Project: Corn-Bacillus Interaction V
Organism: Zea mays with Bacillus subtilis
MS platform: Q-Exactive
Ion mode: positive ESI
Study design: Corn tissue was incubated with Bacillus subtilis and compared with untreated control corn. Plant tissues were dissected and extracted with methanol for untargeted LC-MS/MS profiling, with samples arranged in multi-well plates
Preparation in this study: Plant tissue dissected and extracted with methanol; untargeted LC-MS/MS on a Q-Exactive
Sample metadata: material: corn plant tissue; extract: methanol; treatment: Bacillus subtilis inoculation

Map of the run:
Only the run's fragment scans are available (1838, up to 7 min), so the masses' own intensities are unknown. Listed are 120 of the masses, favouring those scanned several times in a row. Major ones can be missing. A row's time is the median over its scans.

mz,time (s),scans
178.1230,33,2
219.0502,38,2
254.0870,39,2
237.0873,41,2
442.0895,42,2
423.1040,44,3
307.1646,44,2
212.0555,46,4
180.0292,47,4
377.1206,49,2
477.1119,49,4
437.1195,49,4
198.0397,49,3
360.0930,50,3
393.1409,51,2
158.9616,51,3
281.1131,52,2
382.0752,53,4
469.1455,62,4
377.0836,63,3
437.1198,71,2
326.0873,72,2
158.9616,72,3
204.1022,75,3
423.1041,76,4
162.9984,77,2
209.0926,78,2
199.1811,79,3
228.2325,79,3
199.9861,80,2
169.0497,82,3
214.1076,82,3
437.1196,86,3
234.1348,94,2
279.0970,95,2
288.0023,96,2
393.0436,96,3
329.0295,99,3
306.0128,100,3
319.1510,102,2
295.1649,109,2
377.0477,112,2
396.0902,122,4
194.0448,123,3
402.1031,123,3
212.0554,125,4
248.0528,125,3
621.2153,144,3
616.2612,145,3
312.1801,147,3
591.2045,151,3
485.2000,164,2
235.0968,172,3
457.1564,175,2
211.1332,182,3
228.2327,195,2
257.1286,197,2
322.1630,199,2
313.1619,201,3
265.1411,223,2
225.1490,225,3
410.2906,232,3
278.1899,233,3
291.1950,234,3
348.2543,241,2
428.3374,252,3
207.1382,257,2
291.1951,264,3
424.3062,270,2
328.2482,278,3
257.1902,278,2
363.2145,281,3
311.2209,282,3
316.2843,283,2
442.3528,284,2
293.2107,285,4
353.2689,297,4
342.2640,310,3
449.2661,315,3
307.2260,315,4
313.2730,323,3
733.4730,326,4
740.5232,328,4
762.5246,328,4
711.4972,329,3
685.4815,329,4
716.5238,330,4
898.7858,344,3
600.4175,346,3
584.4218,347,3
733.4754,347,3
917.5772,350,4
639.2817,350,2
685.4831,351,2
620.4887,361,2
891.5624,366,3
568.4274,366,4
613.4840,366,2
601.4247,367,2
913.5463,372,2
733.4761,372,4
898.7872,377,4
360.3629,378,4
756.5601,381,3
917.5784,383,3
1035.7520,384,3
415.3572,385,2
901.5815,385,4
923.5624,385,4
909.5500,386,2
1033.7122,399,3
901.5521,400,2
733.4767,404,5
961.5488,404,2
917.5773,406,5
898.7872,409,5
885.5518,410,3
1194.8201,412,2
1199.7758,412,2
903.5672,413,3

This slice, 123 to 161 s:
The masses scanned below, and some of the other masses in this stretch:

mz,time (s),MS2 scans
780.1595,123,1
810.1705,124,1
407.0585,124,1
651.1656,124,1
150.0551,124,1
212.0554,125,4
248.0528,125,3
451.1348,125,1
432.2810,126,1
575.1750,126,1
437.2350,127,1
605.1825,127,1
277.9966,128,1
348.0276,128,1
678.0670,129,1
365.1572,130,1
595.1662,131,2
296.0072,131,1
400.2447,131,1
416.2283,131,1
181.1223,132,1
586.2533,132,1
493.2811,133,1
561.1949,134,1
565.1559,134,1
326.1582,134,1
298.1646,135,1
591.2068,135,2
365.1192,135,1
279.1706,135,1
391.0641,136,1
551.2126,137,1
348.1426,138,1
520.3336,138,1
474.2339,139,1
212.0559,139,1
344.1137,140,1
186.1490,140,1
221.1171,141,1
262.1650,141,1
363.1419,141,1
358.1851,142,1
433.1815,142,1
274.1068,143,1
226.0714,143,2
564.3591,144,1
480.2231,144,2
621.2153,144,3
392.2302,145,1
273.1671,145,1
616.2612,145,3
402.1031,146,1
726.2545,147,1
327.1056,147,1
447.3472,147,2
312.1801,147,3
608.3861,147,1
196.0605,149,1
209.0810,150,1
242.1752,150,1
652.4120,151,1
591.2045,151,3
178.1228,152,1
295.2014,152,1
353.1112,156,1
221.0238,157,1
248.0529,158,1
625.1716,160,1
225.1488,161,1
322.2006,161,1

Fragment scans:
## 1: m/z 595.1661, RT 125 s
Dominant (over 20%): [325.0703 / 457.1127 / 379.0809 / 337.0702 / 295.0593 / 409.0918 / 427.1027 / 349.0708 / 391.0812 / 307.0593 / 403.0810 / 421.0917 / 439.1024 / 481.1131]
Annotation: Vicenin 2, C27H30O15, [M+H]+, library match (level 2). SMILES c1(-c2ccc(O)cc2)cc(=O)c2c(O)c(C3OC(CO)C(O)C(O)C3O)c(O)c(C3OC(CO)C(O)C(O)C3O)c2o1 Alternative with the same formula: 5,7-dihydroxy-3-(4-hydroxyphenyl)-6,8-bis[3,4,5-trihydroxy-6-(hydroxymethyl)oxan-2-yl]chromen-4-one (O=c1c(-c2ccc(O)cc2)coc2c(C3OC(CO)C(O)C(O)C3O)c(O)c(C3OC(CO)C(O)C(O)C3O)c(O)c12). Compound class: Flavonoids.
Annotated peaks:
  295.0593 C17H11O5+
  307.0593 C18H11O5+
  325.0703 C18H13O6+
  337.0702 C19H13O6+
  427.1027 C22H19O9+
  457.1127 C23H21O10+
  481.1131 C25H21O10+

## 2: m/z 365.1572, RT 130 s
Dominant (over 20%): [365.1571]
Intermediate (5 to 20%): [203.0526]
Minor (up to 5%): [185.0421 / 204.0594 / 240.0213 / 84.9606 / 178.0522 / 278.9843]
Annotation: Likely formula C17H26O7 ([M+Na]+, ion C17H26NaO7+). Confidence 0.97.
Structure candidates for C17H26O7 [M+Na]+, most likely first:
  CC(C)(CCc1ccc(O)cc1)OC1OC(CO)C(O)C(O)C1O, p=27%
  Jasmolone glucoside, CCC=CCC1=C(C)C(OC2OC(CO)C(O)C(O)C2O)CC1=O, p=4%
  other, p=69%
Annotated peaks:
  185.0421 C6H10NaO5+
  203.0526 C6H12NaO6+
  365.1571 C17H26NaO7+ precursor

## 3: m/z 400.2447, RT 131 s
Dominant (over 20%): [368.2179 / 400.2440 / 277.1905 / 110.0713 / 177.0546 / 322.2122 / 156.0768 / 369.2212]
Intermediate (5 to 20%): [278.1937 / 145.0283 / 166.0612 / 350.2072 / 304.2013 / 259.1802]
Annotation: Tentative composition C19H34N3O6+. Confidence 0.51.
Annotated peaks:
  110.0713 C5H8N3+
  145.0283 C9H5O2+
  156.0768 C6H10N3O2+
  166.0612 C7H8N3O2+
  177.0546 C10H9O3+
  259.1802 C16H23N2O+
  277.1905 C16H25N2O2+
  304.2013 C17H26N3O2+
  322.2122 C17H28N3O3+
  350.2072 C18H28N3O4+
  368.2179 C18H30N3O5+
  400.2440 C19H34N3O6+ precursor

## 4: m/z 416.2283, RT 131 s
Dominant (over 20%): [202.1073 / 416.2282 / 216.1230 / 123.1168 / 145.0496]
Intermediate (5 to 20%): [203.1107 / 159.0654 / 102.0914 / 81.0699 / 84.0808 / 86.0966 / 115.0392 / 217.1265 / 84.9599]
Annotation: Likely formula C20H33NO8 ([M+H]+, ion C20H34NO8+). Confidence 0.94.
Annotated peaks:
  81.0699 C6H9+
  84.0808 C5H10N+
  86.0966 C5H12N+
  102.0914 C5H12NO+
  115.0392 C5H7O3+
  123.1168 C9H15+
  145.0496 C6H9O4+
  159.0654 C7H11O4+
  202.1073 C9H16NO4+
  216.1230 C10H18NO4+
  416.2282 C20H34NO8+ precursor

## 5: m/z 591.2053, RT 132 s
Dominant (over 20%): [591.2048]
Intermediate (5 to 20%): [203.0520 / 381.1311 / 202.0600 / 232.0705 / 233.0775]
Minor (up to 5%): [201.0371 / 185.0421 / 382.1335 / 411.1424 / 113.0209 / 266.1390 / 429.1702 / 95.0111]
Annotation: Likely formula C27H36O13 ([M+Na]+, ion C27H36NaO13+). Confidence 0.85.
Structure candidates for C27H36O13 [M+Na]+, most likely first:
  COc1cc(C=CCO)ccc1OC(CO)C(OC1OC(CO)C(O)C(O)C1O)c1cc(OC)c(O)c(OC)c1, p=49%
  Guaiacylglycerol beta-sinapyl ether 7-O-glucoside, COc1cc(C(OC2OC(CO)C(O)C(O)C2O)C(CO)Oc2c(OC)cc(C=CCO)cc2OC)ccc1O, p=7%
  Citrusin B, COc1cc(C(O)C(CO)Oc2c(OC)cc(C=CCO)cc2OC)ccc1OC1OC(CO)C(O)C(O)C1O, p=5%
  other, p=39%
Annotated peaks:
  95.0111 C3H4NaO2+
  113.0209 C3H6NaO3+
  185.0421 C6H10NaO5+
  201.0371 C6H10NaO6+
  202.0600 C10H11NaO3+•
  203.0520 C6H12NaO6+
  232.0705 C11H13NaO4+•
  233.0775 C11H14NaO4+
  381.1311 C20H22NaO6+
  411.1424 C21H24NaO7+
  591.2048 C27H36NaO13+ precursor

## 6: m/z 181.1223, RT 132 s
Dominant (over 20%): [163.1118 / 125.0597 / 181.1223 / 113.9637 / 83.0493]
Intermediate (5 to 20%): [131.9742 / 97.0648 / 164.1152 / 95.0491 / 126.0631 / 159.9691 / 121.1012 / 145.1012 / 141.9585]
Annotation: Likely formula C11H16O2 ([M+H]+, ion C11H17O2+). Confidence 0.93.
Annotated peaks:
  83.0493 C5H7O+
  95.0491 C6H7O+
  97.0648 C6H9O+
  121.1012 C9H13+
  125.0597 C7H9O2+
  145.1012 C11H13+
  163.1118 C11H15O+
  181.1223 C11H17O2+ precursor

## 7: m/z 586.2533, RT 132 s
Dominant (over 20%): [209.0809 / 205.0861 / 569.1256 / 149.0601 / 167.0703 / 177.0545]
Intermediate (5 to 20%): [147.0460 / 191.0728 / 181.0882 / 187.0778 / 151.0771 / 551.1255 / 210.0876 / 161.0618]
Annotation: Elutes with scan 5, and the two masses fit one molecule, C27H36O13, as [M+Na]+ there and [M+NH4]+ here. Tentatively COc1cc(C=CCO)ccc1OC(CO)C(OC1OC(CO)C(O)C(O)C1O)c1cc(OC)c(O)c(OC)c1 or a related isomer (C27H36O13, [M+NH4]+). Confidence 0.52.
Structure candidates for C27H36O13 [M+NH4]+, most likely first:
  COc1cc(C=CCO)ccc1OC(CO)C(OC1OC(CO)C(O)C(O)C1O)c1cc(OC)c(O)c(OC)c1, p=15%
  COc1cc(C=CCO)ccc1OC(CO)C(O)c1cc(OC)c(OC2OC(CO)C(O)C(O)C2O)c(OC)c1, p=7%
  Guaiacylglycerol beta-sinapyl ether 7-O-glucoside, COc1cc(C(OC2OC(CO)C(O)C(O)C2O)C(CO)Oc2c(OC)cc(C=CCO)cc2OC)ccc1O, p=4%
  Citrusin B, COc1cc(C(O)C(CO)Oc2c(OC)cc(C=CCO)cc2OC)ccc1OC1OC(CO)C(O)C(O)C1O, p=3%
  other, p=71%
Annotated peaks:
  149.0601 C9H9O2+
  167.0703 C9H11O3+
  177.0545 C10H9O3+
  181.0882 C13H11N+•
  191.0728 C14H9N+•
  205.0861 C12H13O3+
  209.0809 C11H13O4+
  210.0876 C11H14O4+•

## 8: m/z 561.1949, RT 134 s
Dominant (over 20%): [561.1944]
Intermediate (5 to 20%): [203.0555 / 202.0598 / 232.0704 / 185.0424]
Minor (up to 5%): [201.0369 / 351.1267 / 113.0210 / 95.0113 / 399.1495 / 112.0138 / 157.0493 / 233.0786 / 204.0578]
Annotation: [M+Na]+ of C26H34O12; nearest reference c1(OC)cc(C=CCO)ccc1OC(CO)C(OC1OC(CO)C(O)C(O)C1O)c1ccc(OC)c(O)c1, or a close isomer. (Organic oxygen compounds / Organooxygen compounds).
Annotated peaks:
  113.0210 C3H6NaO3+
  185.0424 C6H10NaO5+
  201.0369 C6H10NaO6+
  202.0598 C10H11NaO3+•
  203.0555 C8H11O6+
  561.1944 C26H34NaO12+ precursor

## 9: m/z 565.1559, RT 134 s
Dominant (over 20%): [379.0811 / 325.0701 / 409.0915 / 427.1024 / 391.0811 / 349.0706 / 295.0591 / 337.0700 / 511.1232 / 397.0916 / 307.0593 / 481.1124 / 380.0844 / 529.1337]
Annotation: Neutral formula C26H28O14 ([M+H]+); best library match Isoschaftoside, SMILES O=c1cc(-c2ccc(O)cc2)oc2c(C3OC(CO)C(O)C(O)C3O)c(O)c(C3OCC(O)C(O)C3O)c(O)c12. (Phenylpropanoids and polyketides > Flavonoids).
Annotated peaks:
  295.0591 C17H11O5+
  307.0593 C18H11O5+
  325.0701 C18H13O6+
  337.0700 C19H13O6+
  397.0916 C21H17O8+
  427.1024 C22H19O9+
  481.1124 C25H21O10+
  511.1232 C26H23O11+
  529.1337 C26H25O12+

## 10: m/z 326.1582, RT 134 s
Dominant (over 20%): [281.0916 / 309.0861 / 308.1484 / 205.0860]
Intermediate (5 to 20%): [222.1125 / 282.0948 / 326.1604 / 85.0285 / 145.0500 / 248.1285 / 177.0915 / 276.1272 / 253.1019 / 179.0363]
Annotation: Losses from the precursor: H2O to 308.1484. Low-mass fragments fit 85.0285 C4H5O2+.

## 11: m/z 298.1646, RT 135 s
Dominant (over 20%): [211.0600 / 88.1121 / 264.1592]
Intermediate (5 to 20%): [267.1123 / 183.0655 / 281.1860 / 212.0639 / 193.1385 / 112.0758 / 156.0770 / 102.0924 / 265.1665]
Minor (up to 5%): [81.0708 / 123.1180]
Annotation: Tentative composition C15H24NO5+. Confidence 0.83.
Annotated peaks:
  81.0708 C6H9+
  88.1121 C5H14N+
  102.0924 C5H12NO+
  112.0758 C6H10NO+
  183.0655 C9H11O4+
  211.0600 C10H11O5+

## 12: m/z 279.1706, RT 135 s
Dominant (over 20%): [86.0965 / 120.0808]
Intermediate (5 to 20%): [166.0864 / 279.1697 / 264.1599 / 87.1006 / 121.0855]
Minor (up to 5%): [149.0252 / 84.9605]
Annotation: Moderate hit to H-Leu-Phe-OH, CC(C)CC(N)C(=O)NC(Cc1ccccc1)C(=O)O; C15H22N2O3 as [M+H]+. The formula is firmer than the structure. Class: Carboxylic acids and derivatives.
Annotated peaks:
  86.0965 C5H12N+
  120.0808 C8H10N+
  166.0864 C9H12NO2+
  279.1697 C15H23N2O3+ precursor

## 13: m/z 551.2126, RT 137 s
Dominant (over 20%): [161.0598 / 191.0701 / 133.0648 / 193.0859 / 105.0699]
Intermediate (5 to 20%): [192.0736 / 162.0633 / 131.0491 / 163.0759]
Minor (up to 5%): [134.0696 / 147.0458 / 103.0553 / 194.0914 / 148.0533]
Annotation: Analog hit: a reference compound | COc1ccc(C(OC2OC(CO)C(O)C(O)C2O)C(CO)Oc2ccc(C=CCO)cc2OC)cc1O | [M+H-H2O]+ | delta +30.0106 | +CH2O. Ion formula C27H35O12+. The scaffold is a hypothesis.
Annotated peaks:
  105.0699 C8H9+
  131.0491 C9H7O+
  133.0648 C9H9O+
  161.0598 C10H9O2+
  163.0759 C10H11O2+
  191.0701 C11H11O3+
  193.0859 C11H13O3+

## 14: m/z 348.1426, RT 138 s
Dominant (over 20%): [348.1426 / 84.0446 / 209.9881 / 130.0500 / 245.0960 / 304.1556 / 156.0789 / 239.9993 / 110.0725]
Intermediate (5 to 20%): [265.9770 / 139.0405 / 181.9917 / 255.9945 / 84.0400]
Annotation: Low-mass fragments fit 130.0500 C5H8NO3+, 84.0446 C4H6NO+. Possible markers: 84.0446 (glutamate or glutamine fragment).

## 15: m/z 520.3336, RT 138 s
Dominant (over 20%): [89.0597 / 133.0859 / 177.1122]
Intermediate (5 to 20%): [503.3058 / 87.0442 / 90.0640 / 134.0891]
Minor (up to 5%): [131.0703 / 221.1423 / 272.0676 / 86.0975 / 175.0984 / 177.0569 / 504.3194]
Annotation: Putatively undecaethylene glycol (C22H46O12, [M+NH4]+): OCCOCCOCCOCCOCCOCCOCCOCCOCCOCCOCCO. Belongs to Organic oxygen compounds / Organooxygen compounds.
Annotated peaks:
  87.0442 C4H7O2+
  89.0597 C4H9O2+
  131.0703 C6H11O3+
  133.0859 C6H13O3+
  177.1122 C8H17O4+
  503.3058 C22H47O12+

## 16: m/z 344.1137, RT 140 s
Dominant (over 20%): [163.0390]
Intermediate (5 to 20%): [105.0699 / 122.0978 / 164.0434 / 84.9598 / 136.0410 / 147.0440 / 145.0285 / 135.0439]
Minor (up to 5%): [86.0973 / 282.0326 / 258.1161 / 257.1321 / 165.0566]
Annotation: Composition C18H18NO6+; not identified further. This scan alone may not settle the call. Confidence 0.93.
Annotated peaks:
  105.0699 C8H9+
  135.0439 C8H7O2+
  145.0285 C9H5O2+
  147.0440 C9H7O2+
  163.0390 C9H7O3+

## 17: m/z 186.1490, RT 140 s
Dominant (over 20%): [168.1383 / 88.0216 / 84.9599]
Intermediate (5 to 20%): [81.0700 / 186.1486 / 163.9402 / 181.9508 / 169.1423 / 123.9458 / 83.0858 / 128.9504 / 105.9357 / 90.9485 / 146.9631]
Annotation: Likely formula C10H19NO2 ([M+H]+, ion C10H20NO2+). Confidence 0.76.
Structure candidates for C10H19NO2 [M+H]+, most likely first:
  Atagabalin, CC1CC(CN)(CC(=O)O)CC1C, p=33%
  other, p=67%
Annotated peaks:
  81.0700 C6H9+
  83.0858 C6H11+
  168.1383 C10H18NO+
  186.1486 C10H20NO2+ precursor

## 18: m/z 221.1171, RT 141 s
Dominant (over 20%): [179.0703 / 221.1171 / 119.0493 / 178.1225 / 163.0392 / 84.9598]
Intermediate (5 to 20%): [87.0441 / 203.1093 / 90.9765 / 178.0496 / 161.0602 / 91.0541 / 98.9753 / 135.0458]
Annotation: Composition C13H17O3+; not identified further. Confidence 0.98.
Annotated peaks:
  87.0441 C4H7O2+
  91.0541 C7H7+
  119.0493 C8H7O+
  161.0602 C10H9O2+
  163.0392 C9H7O3+
  179.0703 C10H11O3+
  221.1171 C13H17O3+ precursor

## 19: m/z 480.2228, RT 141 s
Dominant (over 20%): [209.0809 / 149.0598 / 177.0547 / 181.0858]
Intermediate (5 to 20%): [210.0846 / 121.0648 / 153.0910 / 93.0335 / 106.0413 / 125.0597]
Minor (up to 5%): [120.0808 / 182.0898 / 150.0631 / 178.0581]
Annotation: Likely formula C24H30O9 ([M+NH4]+, ion C24H34NO9+). Confidence 0.96.
Annotated peaks:
  93.0335 C6H5O+
  121.0648 C8H9O+
  125.0597 C7H9O2+
  149.0598 C9H9O2+
  153.0910 C9H13O2+
  177.0547 C10H9O3+
  181.0858 C10H13O3+
  209.0809 C11H13O4+

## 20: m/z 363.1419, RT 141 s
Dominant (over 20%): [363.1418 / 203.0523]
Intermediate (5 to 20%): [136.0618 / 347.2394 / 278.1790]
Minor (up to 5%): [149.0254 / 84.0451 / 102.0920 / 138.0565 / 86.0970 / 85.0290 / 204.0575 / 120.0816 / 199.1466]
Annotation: Likely formula C17H24O7 ([M+Na]+, ion C17H24NaO7+).

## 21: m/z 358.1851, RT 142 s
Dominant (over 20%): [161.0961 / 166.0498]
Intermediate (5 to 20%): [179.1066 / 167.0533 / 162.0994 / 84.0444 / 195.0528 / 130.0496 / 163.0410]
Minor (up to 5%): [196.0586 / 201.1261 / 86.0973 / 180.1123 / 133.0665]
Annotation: Comes out with scan 20, and together they fit one molecule, C17H24O7, as [M+Na]+ there and [M+NH4]+ here. So this ion is probably C17H28NO7+.
Annotated peaks:
  161.0961 C11H13O+
  166.0498 C8H8NO3+
  179.1066 C11H15O2+

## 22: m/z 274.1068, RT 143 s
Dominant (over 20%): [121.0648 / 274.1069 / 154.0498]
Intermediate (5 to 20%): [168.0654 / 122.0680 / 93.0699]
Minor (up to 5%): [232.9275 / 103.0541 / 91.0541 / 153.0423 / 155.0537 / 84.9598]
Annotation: Tentative composition C15H16NO4+. Confidence 0.81.
Annotated peaks:
  93.0699 C7H9+
  121.0648 C8H9O+
  154.0498 C7H8NO3+
  168.0654 C8H10NO3+
  274.1069 C15H16NO4+ precursor

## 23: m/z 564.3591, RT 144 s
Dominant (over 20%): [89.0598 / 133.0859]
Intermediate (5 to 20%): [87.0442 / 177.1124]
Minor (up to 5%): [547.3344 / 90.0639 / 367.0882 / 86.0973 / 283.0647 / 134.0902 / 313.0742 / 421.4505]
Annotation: [M+NH4]+ of C24H50O13. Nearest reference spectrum dodecaethylene glycol, OCCOCCOCCOCCOCCOCCOCCOCCOCCOCCOCCOCCO; the fit is partial, so an isomer is as likely. Class: Organic oxygen compounds > Organooxygen compounds.
Annotated peaks:
  87.0442 C4H7O2+
  89.0598 C4H9O2+
  133.0859 C6H13O3+
  177.1124 C8H17O4+
  547.3344 C24H51O13+

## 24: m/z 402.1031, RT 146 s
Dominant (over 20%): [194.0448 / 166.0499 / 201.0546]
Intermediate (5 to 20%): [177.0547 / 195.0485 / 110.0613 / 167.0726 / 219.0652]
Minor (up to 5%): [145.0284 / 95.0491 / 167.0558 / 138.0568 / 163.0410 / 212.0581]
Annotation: Likely formula C16H19NO11 ([M+H]+, ion C16H20NO11+). Confidence 0.96.
Annotated peaks:
  95.0491 C6H7O+
  145.0284 C9H5O2+
  166.0499 C8H8NO3+
  177.0547 C10H9O3+
  194.0448 C9H8NO4+
  201.0546 C12H9O3+
  219.0652 C12H11O4+

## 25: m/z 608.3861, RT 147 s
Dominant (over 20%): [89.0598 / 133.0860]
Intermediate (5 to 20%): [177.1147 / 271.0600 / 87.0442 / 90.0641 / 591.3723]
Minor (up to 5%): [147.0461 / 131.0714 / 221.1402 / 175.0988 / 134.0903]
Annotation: Level 3: C26H54O14 | [M+NH4]+ | HO-PEG13-OH or isomer | OCCOCCOCCOCCOCCOCCOCCOCCOCCOCCOCCOCCOCCO.
Annotated peaks:
  87.0442 C4H7O2+
  89.0598 C4H9O2+
  133.0860 C6H13O3+
  177.1147 C11H15NO+•

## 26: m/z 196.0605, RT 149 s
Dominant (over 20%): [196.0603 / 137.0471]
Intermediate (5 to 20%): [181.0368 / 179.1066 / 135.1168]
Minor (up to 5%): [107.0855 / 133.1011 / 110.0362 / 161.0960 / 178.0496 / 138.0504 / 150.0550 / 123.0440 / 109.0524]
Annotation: Likely formula C9H9NO4 ([M+H]+, ion C9H10NO4+). Confidence 0.93.
Annotated peaks:
  110.0362 C6H6O2+•
  123.0440 C7H7O2+
  137.0471 C7H7NO2+•
  150.0550 C8H8NO2+
  178.0496 C9H8NO3+
  181.0368 C8H7NO4+•
  196.0603 C9H10NO4+ precursor

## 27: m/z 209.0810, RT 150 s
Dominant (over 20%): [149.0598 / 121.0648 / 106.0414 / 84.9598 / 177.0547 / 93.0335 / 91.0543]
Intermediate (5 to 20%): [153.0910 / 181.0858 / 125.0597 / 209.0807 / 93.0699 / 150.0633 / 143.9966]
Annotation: Composition C11H13O4+; not identified further. Confidence 1.00.
Annotated peaks:
  91.0543 C7H7+
  93.0335 C6H5O+
  93.0699 C7H9+
  106.0414 C7H6O+•
  121.0648 C8H9O+
  125.0597 C7H9O2+
  149.0598 C9H9O2+
  153.0910 C9H13O2+
  177.0547 C10H9O3+
  181.0858 C10H13O3+
  209.0807 C11H13O4+ precursor

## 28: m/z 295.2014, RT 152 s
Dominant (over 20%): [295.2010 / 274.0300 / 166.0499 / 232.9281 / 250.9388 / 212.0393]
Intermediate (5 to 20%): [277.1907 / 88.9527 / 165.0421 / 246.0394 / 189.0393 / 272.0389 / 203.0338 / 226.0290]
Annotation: Losses from the precursor: H2O to 277.1907.

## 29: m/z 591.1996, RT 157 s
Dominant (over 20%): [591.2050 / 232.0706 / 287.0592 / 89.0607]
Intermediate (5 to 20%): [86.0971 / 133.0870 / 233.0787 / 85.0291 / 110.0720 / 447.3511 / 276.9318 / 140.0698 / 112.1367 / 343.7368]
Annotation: Low-mass fragments fit 86.0971 C5H12N+, 85.0291 C4H5O2+. Possible markers: 86.0971 (leucine or isoleucine immonium).

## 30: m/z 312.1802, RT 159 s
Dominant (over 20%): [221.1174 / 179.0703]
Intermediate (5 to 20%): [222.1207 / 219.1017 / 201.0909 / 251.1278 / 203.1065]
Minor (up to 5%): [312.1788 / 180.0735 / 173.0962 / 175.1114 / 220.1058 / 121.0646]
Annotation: Losses from the precursor: C3H9NO2 to 221.1174. Ranked ion formulas (unconfirmed): C16H26NO5+, score 0.75. Under C16H26NO5+: assigned ions: 251.1278 C14H19O4+, 221.1174 C13H17O3+, 219.1017 C13H15O3+, 203.1065 C13H15O2+, 201.0909 C13H13O2+, 179.0703 C10H11O3+.

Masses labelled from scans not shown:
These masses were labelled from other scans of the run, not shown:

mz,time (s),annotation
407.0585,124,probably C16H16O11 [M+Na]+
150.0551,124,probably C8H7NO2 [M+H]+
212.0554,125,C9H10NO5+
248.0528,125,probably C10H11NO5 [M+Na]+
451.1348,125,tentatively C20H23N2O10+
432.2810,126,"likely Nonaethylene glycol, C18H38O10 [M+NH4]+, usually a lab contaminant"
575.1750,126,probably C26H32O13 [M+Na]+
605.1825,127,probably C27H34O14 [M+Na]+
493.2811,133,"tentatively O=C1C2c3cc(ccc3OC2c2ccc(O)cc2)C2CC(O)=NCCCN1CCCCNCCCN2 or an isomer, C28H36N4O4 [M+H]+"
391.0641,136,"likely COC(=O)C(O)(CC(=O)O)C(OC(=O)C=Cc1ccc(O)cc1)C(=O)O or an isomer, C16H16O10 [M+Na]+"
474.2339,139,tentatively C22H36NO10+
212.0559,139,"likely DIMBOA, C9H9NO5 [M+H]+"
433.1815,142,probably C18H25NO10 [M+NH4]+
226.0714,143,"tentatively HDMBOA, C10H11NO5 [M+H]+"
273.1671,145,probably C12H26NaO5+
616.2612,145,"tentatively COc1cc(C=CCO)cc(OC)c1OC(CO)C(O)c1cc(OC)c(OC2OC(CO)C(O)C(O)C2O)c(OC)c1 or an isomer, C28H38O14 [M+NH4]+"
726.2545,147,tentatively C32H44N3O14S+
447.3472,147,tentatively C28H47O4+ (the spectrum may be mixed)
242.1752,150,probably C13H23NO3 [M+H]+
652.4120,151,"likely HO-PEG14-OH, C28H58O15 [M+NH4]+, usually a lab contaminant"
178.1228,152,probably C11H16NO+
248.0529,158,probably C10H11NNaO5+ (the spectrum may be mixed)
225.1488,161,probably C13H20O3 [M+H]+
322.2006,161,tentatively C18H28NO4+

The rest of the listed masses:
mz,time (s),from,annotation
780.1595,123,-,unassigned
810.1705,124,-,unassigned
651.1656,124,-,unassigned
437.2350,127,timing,"probably [M+Na]+ of the molecule that gives 432.2810 (likely Nonaethylene glycol), usually a lab contaminant"
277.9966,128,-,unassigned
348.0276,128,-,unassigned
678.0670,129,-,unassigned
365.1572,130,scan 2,probably C17H26O7 [M+Na]+
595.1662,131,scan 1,"putatively Vicenin 2 or an isomer, C27H30O15 [M+H]+"
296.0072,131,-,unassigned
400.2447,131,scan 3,tentatively C19H34N3O6+
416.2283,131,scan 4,probably C20H33NO8 [M+H]+
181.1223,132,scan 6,probably C11H16O2 [M+H]+
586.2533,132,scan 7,"tentatively COc1cc(C=CCO)ccc1OC(CO)C(OC1OC(CO)C(O)C(O)C1O)c1cc(OC)c(O)c(OC)c1 or an isomer, C27H36O13 [M+NH4]+"
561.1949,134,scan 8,"tentatively COc1ccc(C(OC2OC(CO)C(O)C(O)C2O)C(CO)Oc2ccc(C=CCO)cc2OC)cc1O or an isomer, C26H34O12 [M+Na]+"
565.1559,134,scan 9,"putatively Isoschaftoside, C26H28O14 [M+H]+"
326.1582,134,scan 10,unassigned
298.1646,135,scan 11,tentatively C15H24NO5+
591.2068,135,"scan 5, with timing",probably [M+Na]+ of the molecule that gives 586.2533 (C27H36O13)
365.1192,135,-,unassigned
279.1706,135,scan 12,"tentatively H-Leu-Phe-OH or an isomer, C15H22N2O3 [M+H]+"
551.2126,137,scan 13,C27H35O12+
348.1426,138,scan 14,unassigned
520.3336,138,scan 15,"putatively undecaethylene glycol, C22H46O12 [M+NH4]+, usually a lab contaminant"
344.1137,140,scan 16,probably C18H18NO6+
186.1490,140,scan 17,probably C10H19NO2 [M+H]+
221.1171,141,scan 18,C13H17O3+
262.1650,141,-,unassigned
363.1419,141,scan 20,probably C17H24O7 [M+Na]+
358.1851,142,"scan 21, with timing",probably [M+NH4]+ of the molecule that gives 363.1419 (C17H24O7)
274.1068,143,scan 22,tentatively C15H16NO4+
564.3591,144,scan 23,"tentatively dodecaethylene glycol or an isomer, C24H50O13 [M+NH4]+, usually a lab contaminant"
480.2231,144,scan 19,probably C24H30O9 [M+NH4]+
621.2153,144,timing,probably [M+Na]+ of the molecule that gives 616.2612 (C28H38O14)
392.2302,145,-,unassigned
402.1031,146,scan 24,probably C16H19NO11 [M+H]+
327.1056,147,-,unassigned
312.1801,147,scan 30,unassigned
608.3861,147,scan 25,"tentatively HO-PEG13-OH or an isomer, C26H54O14 [M+NH4]+, usually a lab contaminant"
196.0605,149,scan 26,probably C9H9NO4 [M+H]+
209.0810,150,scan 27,C11H13O4+
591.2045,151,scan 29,unassigned
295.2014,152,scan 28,unassigned
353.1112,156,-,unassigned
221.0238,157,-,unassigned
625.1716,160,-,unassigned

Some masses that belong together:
- At 126 s, 2 masses probably come from one molecule, likely Nonaethylene glycol (C18H38O10), usually a lab contaminant: 432.2810 [M+NH4]+ and 437.2350 [M+Na]+.
- At 132 s, 2 masses probably come from one molecule, tentatively COc1cc(C=CCO)ccc1OC(CO)C(OC1OC(CO)C(O)C(O)C1O)c1cc(OC)c(O)c(OC)c1 or an isomer (C27H36O13): 586.2533 [M+NH4]+ and 591.2068 [M+Na]+.
- At 141 s, 2 masses probably come from one molecule, C17H24O7: 363.1419 [M+Na]+ and 358.1851 [M+NH4]+.
- At 145 s, 2 masses probably come from one molecule, tentatively COc1cc(C=CCO)cc(OC)c1OC(CO)C(O)c1cc(OC)c(OC2OC(CO)C(O)C(O)C2O)c(OC)c1 or an isomer (C28H38O14): 616.2612 [M+NH4]+ and 621.2153 [M+Na]+.